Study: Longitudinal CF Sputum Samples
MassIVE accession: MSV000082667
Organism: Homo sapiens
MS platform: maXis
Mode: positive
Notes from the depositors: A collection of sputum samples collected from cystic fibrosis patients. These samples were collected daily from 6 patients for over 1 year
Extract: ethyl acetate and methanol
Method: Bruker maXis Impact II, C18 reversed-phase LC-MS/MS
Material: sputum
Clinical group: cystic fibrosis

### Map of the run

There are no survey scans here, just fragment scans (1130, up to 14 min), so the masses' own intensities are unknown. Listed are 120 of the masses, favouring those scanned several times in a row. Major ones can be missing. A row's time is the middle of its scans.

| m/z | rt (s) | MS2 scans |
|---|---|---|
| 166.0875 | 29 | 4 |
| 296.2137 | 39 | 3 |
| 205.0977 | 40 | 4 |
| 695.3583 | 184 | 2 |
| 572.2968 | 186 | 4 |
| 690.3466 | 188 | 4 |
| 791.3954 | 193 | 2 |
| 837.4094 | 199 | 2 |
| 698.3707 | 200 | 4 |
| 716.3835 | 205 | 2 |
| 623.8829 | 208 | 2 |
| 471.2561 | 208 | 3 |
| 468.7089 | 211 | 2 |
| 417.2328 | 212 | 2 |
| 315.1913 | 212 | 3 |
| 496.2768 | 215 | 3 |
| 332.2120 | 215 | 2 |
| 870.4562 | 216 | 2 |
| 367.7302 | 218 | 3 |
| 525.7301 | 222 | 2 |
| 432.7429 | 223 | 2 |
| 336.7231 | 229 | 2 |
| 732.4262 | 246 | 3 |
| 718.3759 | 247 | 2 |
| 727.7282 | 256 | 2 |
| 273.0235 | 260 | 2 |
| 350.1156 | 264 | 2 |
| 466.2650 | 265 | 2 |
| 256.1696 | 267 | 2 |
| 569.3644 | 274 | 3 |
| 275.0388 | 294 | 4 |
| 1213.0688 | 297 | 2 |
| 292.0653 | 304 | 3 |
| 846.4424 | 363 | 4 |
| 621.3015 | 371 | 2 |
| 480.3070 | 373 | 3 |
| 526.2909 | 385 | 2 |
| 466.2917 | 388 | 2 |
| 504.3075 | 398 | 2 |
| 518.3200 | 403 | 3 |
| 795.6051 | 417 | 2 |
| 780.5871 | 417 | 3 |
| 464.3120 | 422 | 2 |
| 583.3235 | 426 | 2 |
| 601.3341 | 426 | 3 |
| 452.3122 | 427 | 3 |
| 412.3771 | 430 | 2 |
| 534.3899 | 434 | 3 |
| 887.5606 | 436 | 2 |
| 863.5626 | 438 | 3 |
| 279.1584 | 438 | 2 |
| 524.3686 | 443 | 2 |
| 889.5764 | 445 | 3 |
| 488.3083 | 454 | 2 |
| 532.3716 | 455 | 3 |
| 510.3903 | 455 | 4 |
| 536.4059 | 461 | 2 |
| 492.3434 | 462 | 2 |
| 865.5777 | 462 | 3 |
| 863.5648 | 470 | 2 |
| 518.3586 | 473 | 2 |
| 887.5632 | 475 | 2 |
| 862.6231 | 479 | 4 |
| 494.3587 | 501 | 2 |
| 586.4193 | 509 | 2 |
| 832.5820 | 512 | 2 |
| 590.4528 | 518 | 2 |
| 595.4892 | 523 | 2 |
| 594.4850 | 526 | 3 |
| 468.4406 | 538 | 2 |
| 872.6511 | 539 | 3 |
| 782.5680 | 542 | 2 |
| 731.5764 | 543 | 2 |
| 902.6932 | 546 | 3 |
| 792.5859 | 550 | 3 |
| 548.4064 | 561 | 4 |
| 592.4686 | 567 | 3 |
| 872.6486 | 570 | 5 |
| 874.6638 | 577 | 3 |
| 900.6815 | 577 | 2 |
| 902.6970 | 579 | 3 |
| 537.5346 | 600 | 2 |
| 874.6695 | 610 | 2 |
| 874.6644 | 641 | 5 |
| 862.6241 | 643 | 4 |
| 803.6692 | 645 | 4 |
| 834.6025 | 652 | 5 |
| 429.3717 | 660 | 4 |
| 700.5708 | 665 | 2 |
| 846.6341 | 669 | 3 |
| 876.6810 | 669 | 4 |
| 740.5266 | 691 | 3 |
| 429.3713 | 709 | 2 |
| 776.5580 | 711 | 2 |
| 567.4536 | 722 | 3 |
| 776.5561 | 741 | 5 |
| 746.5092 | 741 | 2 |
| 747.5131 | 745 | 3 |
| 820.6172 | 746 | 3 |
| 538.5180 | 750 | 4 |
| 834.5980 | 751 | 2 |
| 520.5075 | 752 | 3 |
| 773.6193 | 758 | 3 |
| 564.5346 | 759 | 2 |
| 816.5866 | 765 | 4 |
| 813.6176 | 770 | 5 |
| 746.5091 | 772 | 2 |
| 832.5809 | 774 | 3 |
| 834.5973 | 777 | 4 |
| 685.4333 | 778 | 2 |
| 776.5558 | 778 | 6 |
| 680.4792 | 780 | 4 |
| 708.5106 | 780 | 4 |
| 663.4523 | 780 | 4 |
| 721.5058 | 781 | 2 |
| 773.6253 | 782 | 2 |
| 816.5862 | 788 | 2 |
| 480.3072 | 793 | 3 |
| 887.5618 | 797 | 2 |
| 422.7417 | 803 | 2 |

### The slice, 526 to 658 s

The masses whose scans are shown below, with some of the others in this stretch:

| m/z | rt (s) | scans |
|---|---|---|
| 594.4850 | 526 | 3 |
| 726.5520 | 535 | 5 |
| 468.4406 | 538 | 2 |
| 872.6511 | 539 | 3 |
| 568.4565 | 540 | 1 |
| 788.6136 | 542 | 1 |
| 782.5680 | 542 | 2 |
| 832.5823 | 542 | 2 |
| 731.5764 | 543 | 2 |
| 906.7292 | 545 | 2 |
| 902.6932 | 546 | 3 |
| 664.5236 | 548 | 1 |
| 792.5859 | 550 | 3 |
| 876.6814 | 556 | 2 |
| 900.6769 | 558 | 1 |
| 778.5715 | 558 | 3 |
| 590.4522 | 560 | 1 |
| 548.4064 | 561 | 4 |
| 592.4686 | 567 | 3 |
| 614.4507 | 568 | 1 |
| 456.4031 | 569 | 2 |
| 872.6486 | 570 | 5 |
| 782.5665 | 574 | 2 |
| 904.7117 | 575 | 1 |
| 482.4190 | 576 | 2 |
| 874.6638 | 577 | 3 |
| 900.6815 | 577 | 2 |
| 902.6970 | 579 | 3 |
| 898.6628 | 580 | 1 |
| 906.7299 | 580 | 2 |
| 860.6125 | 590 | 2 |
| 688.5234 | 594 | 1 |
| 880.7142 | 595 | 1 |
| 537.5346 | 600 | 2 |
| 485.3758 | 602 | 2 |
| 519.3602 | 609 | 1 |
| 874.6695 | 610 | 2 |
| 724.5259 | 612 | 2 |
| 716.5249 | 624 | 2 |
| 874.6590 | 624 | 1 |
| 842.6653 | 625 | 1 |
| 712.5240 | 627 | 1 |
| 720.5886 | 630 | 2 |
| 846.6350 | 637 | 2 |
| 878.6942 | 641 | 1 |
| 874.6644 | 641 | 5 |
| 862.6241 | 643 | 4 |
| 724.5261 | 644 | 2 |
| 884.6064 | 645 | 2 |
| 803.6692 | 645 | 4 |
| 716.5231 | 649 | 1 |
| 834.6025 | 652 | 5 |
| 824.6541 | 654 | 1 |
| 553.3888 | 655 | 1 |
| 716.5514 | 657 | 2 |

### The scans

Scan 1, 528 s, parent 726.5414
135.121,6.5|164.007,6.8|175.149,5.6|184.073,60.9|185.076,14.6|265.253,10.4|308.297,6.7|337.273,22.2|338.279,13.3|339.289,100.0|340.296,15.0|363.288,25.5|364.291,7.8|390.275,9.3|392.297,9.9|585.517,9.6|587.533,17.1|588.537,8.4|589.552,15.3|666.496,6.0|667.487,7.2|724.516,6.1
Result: Ion formula C41H77NO7P+; adduct and structure open.
Peak assignments: 589.552: C39H73O3+; 363.288: C23H39O3+; 339.289: C21H39O3+; 338.279: C17H41NO3P+; 337.273: C21H37O3+; 308.297: C20H38NO+; 265.253: C18H33O+; 175.149: C13H19+

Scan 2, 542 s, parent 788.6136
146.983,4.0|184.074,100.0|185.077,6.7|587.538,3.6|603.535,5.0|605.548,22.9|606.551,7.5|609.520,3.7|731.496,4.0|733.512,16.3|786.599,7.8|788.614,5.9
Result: Likely formula C44H86NO8P ([M+H]+, ion C44H87NO8P+). Likely class: Glycerophospholipids.
Peak assignments: 788.614: C44H87NO8P+ precursor; 605.548: C39H73O4+; 603.535: C39H71O4+; 146.983: C4H4O4P+

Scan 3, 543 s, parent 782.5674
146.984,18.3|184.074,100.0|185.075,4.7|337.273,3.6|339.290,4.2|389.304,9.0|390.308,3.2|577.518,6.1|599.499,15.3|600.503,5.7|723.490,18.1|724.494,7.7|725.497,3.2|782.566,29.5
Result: Ion formula C42H82NNaO8P+; adduct and structure open. Likely class: Glycerophospholipids.
Peak assignments: 782.566: C42H82NNaO8P+ precursor; 723.490: C39H73NaO8P+ loss of C3H9N; 339.290: C21H39O3+; 146.984: C4H4O4P+

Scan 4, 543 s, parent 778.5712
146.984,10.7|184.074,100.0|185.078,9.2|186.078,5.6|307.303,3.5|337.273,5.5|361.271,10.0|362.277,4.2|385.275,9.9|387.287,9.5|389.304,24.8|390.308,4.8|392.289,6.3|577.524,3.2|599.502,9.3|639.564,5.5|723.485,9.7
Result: Likely formula C45H80NO7P ([M+H]+, ion C45H81NO7P+).
Peak assignments: 599.502: C39H67O4+; 392.289: C20H43NO4P+; 389.304: C25H41O3+; 387.287: C25H39O3+; 385.275: C25H37O3+; 361.271: C23H37O3+; 337.273: C21H37O3+; 146.984: C4H4O4P+

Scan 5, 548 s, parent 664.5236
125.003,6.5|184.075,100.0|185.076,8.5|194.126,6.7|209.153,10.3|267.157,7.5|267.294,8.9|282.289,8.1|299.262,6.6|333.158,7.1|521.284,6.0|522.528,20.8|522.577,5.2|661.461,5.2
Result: [M+H]+ of PC O-28:0, C36H74NO7P (rule-based lipid annotation).
Peak assignments: 267.157: C15H23O4+; 209.153: C13H21O2+

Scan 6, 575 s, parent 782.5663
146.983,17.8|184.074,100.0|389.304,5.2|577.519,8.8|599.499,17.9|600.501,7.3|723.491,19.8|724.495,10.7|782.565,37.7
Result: Ion formula C42H82NNaO8P+; adduct and structure open. Likely class: Glycerophospholipids.
Peak assignments: 782.565: C42H82NNaO8P+ precursor; 723.491: C39H73NaO8P+ loss of C3H9N; 146.983: C4H4O4P+

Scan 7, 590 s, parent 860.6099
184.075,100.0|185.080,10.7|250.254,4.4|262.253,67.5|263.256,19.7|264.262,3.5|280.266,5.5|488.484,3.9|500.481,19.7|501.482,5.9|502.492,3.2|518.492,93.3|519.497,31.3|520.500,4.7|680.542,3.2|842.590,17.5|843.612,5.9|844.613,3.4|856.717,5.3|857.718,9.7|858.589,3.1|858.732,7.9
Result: Level 3: PC 42:7 | C50H86NO8P | [M+H]+. Only the total of carbons and double bonds is known.
Peak assignments: 518.492: C34H64NO2+; 500.481: C34H62NO+; 262.253: C18H32N+; 250.254: C17H32N+

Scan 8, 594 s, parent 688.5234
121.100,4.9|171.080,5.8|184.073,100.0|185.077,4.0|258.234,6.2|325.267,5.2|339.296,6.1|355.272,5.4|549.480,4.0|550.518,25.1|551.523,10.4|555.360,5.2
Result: Lipid: PC O-30:2 (C38H74NO7P, [M+H]+). Sum composition; the individual chains are not resolved.
Peak assignments: 550.518: C35H68NO3+; 171.080: C12H11O+; 121.100: C9H13+

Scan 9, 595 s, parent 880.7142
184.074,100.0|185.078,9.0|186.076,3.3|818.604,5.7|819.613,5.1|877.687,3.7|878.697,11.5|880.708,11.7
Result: Lipid PC O-44:4 (C52H98NO7P, [M+H]+); chains and positions are not fixed.

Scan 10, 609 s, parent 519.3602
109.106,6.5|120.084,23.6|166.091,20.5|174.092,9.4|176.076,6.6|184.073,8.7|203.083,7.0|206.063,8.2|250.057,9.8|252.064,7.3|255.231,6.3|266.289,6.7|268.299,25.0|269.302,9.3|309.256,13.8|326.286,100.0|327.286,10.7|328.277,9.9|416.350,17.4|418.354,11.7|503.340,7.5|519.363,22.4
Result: Likely formula C30H50N2O3S ([M+H]+, ion C30H51N2O3S+).
Possible structures for C30H50N2O3S [M+H]+ (probability): CCCCCCCCC=CCCCCCCCCNC(CS)C(=O)NC(Cc1ccccc1)C(=O)O (in silico) (0.13); CCCCCCCCCCCCCCCCCC1NC(C(=O)NC(Cc2ccccc2)C(=O)O)CS1 (in silico) (0.07); none of these (0.80)
Peak assignments: 519.363: C30H51N2O3S+ precursor; 416.350: C27H46NO2+; 309.256: C23H33+; 268.299: C18H38N+; 255.231: C16H31O2+; 206.063: C11H12NOS+; 174.092: C11H12NO+; 166.091: C6H16NO2S+; 120.084: C5H14NS+

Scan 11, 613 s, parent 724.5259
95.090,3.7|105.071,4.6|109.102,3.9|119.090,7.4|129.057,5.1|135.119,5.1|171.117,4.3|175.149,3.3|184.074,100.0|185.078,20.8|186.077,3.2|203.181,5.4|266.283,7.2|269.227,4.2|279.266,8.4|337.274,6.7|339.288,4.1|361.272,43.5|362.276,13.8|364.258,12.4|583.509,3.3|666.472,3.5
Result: Ion formula C41H75NO7P+; adduct and structure open. Likely class: Glycerophospholipids.
Peak assignments: 364.258: C18H39NO4P+; 361.272: C23H37O3+; 339.288: C21H39O3+; 337.274: C21H37O3+; 279.266: C19H35O+; 269.227: C20H29+; 266.283: C18H36N+; 171.117: C13H15+; 105.071: C8H9+

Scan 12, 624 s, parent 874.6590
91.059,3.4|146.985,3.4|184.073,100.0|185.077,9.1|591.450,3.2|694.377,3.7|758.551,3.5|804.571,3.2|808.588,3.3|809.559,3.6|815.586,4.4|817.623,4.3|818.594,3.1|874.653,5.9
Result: Likely formula C52H92NO7P ([M+H]+, ion C52H93NO7P+). A better scan would help confirm this.
Peak assignments: 815.586: C49H84O7P+ loss of C3H9N

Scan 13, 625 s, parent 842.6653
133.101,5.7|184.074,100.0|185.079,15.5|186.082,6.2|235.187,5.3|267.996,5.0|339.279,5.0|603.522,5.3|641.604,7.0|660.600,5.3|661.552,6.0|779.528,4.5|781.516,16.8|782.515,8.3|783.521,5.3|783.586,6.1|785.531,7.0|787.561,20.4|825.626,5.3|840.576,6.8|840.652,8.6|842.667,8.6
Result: Likely formula C48H92NO8P ([M+H]+, ion C48H93NO8P+).
Peak assignments: 842.667: C48H93NO8P+ precursor; 783.586: C45H84O8P+ loss of C3H9N; 133.101: C10H13+

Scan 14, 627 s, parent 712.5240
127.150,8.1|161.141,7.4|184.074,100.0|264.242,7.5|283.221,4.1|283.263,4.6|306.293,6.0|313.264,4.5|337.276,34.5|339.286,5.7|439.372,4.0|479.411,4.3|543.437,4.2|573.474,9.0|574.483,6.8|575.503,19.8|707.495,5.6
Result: [M+H]+ of PC O-32:4, C40H74NO7P (rule-based lipid annotation). Sum composition; the individual chains are not resolved.
Peak assignments: 575.503: C37H67O4+; 574.483: C36H64NO4+; 543.437: C35H59O4+; 479.411: C30H55O4+; 339.286: C21H39O3+; 283.263: C18H35O2+

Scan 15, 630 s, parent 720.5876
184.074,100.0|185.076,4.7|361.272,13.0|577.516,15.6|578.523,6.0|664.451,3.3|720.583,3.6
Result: Lipid: PC O-32:0 (C40H82NO7P, [M+H]+). Only the total of carbons and double bonds is known.
Peak assignments: 720.583: C40H83NO7P+ precursor; 578.523: C33H73NO4P+; 577.516: C37H69O4+; 361.272: C23H37O3+

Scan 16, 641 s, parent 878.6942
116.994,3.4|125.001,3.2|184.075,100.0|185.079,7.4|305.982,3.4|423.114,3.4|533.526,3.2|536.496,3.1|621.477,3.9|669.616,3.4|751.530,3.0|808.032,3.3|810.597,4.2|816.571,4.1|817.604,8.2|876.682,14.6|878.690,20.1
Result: Level 3: PC O-44:5 | C52H96NO7P | [M+H]+.

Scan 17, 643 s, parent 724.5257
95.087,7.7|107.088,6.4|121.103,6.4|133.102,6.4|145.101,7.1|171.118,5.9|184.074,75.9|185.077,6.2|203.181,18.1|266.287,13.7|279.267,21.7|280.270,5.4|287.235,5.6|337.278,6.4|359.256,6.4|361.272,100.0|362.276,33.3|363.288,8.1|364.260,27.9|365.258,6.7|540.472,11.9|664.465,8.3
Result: Ion formula C41H75NO7P+; adduct and structure open. Likely class: Glycerophospholipids.
Peak assignments: 664.465: C38H67NO6P+ loss of C3H8O; 363.288: C23H39O3+; 361.272: C23H37O3+; 359.256: C23H35O3+; 287.235: C20H31O+; 279.267: C19H35O+; 203.181: C15H23+; 145.101: C11H13+; 133.102: C10H13+; 95.087: C7H11+

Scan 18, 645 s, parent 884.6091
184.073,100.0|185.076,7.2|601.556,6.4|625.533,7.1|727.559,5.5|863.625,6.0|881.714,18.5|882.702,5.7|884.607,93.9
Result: [M+H]+ of PC 44:9, C52H86NO8P (rule-based lipid annotation).
Peak assignments: 884.607: C52H87NO8P+ precursor; 601.556: C40H73O3+

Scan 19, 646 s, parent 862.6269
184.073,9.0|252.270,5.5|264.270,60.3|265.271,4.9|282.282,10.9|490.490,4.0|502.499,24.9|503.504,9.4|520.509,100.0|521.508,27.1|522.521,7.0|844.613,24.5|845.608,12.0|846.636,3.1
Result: [M+H]+ of Hex2Cer 18:1;O2/16:0, C46H87NO13; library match, given at the level the spectrum supports. (dihexosylceramide).
Peak assignments: 844.613: C46H86NO12+ loss of H2O; 520.509: C34H66NO2+; 502.499: C34H64NO+; 264.270: C18H34N+; 252.270: C17H34N+

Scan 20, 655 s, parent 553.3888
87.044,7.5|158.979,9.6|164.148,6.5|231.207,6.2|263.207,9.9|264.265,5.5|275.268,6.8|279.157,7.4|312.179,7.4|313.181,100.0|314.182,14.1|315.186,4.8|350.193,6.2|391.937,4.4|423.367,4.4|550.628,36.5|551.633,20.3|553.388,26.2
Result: Tentative composition C30H58NaO5S+. A better scan would help confirm this.
Possible structures for C30H58O5S [M+Na]+ (probability): Didodecyl 3,3'-sulphinylbispropionate, CCCCCCCCCCCCOC(=O)CC[S+]([O-])CCC(=O)OCCCCCCCCCCCC (0.24); none of these (0.76)
Peak assignments: 553.388: C30H58NaO5S+ precursor; 423.367: C27H51OS+; 87.044: C4H7O2+

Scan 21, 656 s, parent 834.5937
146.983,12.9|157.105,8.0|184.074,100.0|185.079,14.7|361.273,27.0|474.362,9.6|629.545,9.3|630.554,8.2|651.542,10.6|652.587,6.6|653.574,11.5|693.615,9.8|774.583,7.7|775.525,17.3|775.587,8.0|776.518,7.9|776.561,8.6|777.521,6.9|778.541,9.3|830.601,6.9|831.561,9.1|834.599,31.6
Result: Likely formula C48H84NO8P ([M+H]+, ion C48H85NO8P+).
Peak assignments: 834.599: C48H85NO8P+ precursor; 778.541: C44H77NO8P+ loss of C4H8; 776.561: C45H79NO7P+ loss of C3H6O; 776.518: C44H75NO8P+ loss of C4H10; 775.525: C45H76O8P+ loss of C3H9N; 361.273: C23H37O3+; 146.983: C4H4O4P+

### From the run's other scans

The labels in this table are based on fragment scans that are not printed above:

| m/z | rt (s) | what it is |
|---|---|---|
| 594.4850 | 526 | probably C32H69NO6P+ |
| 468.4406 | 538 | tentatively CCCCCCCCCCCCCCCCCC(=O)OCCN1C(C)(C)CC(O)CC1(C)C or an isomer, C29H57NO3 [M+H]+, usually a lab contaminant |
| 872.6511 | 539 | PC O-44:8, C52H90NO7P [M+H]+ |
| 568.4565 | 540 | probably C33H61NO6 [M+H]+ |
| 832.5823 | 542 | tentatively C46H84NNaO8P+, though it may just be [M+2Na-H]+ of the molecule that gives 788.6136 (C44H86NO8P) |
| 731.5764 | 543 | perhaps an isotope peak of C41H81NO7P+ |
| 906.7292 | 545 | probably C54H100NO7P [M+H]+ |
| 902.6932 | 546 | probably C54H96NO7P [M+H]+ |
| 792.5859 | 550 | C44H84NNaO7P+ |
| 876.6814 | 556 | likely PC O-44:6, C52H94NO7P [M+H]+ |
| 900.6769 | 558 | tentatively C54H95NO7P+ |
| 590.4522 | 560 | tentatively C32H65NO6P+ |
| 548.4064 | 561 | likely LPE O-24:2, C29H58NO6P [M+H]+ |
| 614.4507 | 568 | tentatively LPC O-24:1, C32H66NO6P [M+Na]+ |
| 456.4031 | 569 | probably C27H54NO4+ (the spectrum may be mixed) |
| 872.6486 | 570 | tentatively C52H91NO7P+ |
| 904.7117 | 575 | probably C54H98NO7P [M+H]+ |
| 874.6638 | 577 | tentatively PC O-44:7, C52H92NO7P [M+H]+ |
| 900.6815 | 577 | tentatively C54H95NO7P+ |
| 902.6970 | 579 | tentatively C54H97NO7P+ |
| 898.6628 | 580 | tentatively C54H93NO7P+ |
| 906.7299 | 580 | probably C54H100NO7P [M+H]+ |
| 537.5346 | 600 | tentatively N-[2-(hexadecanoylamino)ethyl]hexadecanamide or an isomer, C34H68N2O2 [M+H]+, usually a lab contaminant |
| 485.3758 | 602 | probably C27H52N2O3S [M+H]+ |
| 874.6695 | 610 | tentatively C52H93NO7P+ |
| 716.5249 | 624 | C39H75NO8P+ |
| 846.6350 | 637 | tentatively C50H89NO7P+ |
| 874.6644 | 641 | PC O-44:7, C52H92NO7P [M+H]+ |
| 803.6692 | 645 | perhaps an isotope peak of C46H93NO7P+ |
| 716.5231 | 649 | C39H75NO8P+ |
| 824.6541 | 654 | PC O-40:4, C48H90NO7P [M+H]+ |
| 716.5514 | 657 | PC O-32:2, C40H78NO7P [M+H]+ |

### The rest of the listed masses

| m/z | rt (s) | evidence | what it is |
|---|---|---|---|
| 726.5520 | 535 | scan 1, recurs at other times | C41H77NO7P+ (perhaps background, or a peak's tail) |
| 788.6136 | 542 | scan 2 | probably C44H86NO8P [M+H]+ |
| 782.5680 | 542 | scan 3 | C42H82NNaO8P+ |
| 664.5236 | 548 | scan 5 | PC O-28:0, C36H74NO7P [M+H]+ |
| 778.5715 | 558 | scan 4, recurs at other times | probably C45H80NO7P [M+H]+ (perhaps background, or a peak's tail) |
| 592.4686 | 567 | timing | probably [M+H]+ of the molecule that gives 614.4507 (tentatively LPC O-24:1) |
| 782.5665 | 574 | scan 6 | C42H82NNaO8P+ |
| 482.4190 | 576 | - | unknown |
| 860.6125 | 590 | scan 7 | PC 42:7, C50H86NO8P [M+H]+ |
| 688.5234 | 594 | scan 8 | PC O-30:2, C38H74NO7P [M+H]+ |
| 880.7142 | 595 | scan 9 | PC O-44:4, C52H98NO7P [M+H]+ |
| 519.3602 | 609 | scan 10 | probably C30H50N2O3S [M+H]+ |
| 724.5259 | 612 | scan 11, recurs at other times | C41H75NO7P+ (perhaps background, or a peak's tail) |
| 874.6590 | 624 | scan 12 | probably C52H92NO7P [M+H]+ |
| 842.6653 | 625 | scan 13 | probably C48H92NO8P [M+H]+ |
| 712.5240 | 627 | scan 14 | PC O-32:4, C40H74NO7P [M+H]+ |
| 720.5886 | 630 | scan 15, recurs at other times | PC O-32:0, C40H82NO7P [M+H]+ (perhaps background, or a peak's tail) |
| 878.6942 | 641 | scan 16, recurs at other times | PC O-44:5, C52H96NO7P [M+H]+ (perhaps background, or a peak's tail) |
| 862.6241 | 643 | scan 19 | putatively Hex2Cer 18:1;O2/16:0, C46H87NO13 [M+H]+ |
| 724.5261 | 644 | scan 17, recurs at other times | C41H75NO7P+ (perhaps background, or a peak's tail) |
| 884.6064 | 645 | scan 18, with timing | PC 44:9, C52H86NO8P [M+H]+, though it may just be [M+Na]+ of the molecule that gives 862.6241 (putatively Hex2Cer 18:1;O2/16:0) |
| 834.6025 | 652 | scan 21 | probably C48H84NO8P [M+H]+ |
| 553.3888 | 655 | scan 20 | tentatively C30H58NaO5S+ |

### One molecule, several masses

- At 568 s, 2 masses probably come from one molecule, tentatively LPC O-24:1 (C32H66NO6P): 614.4507 [M+Na]+ and 592.4686 [M+H]+.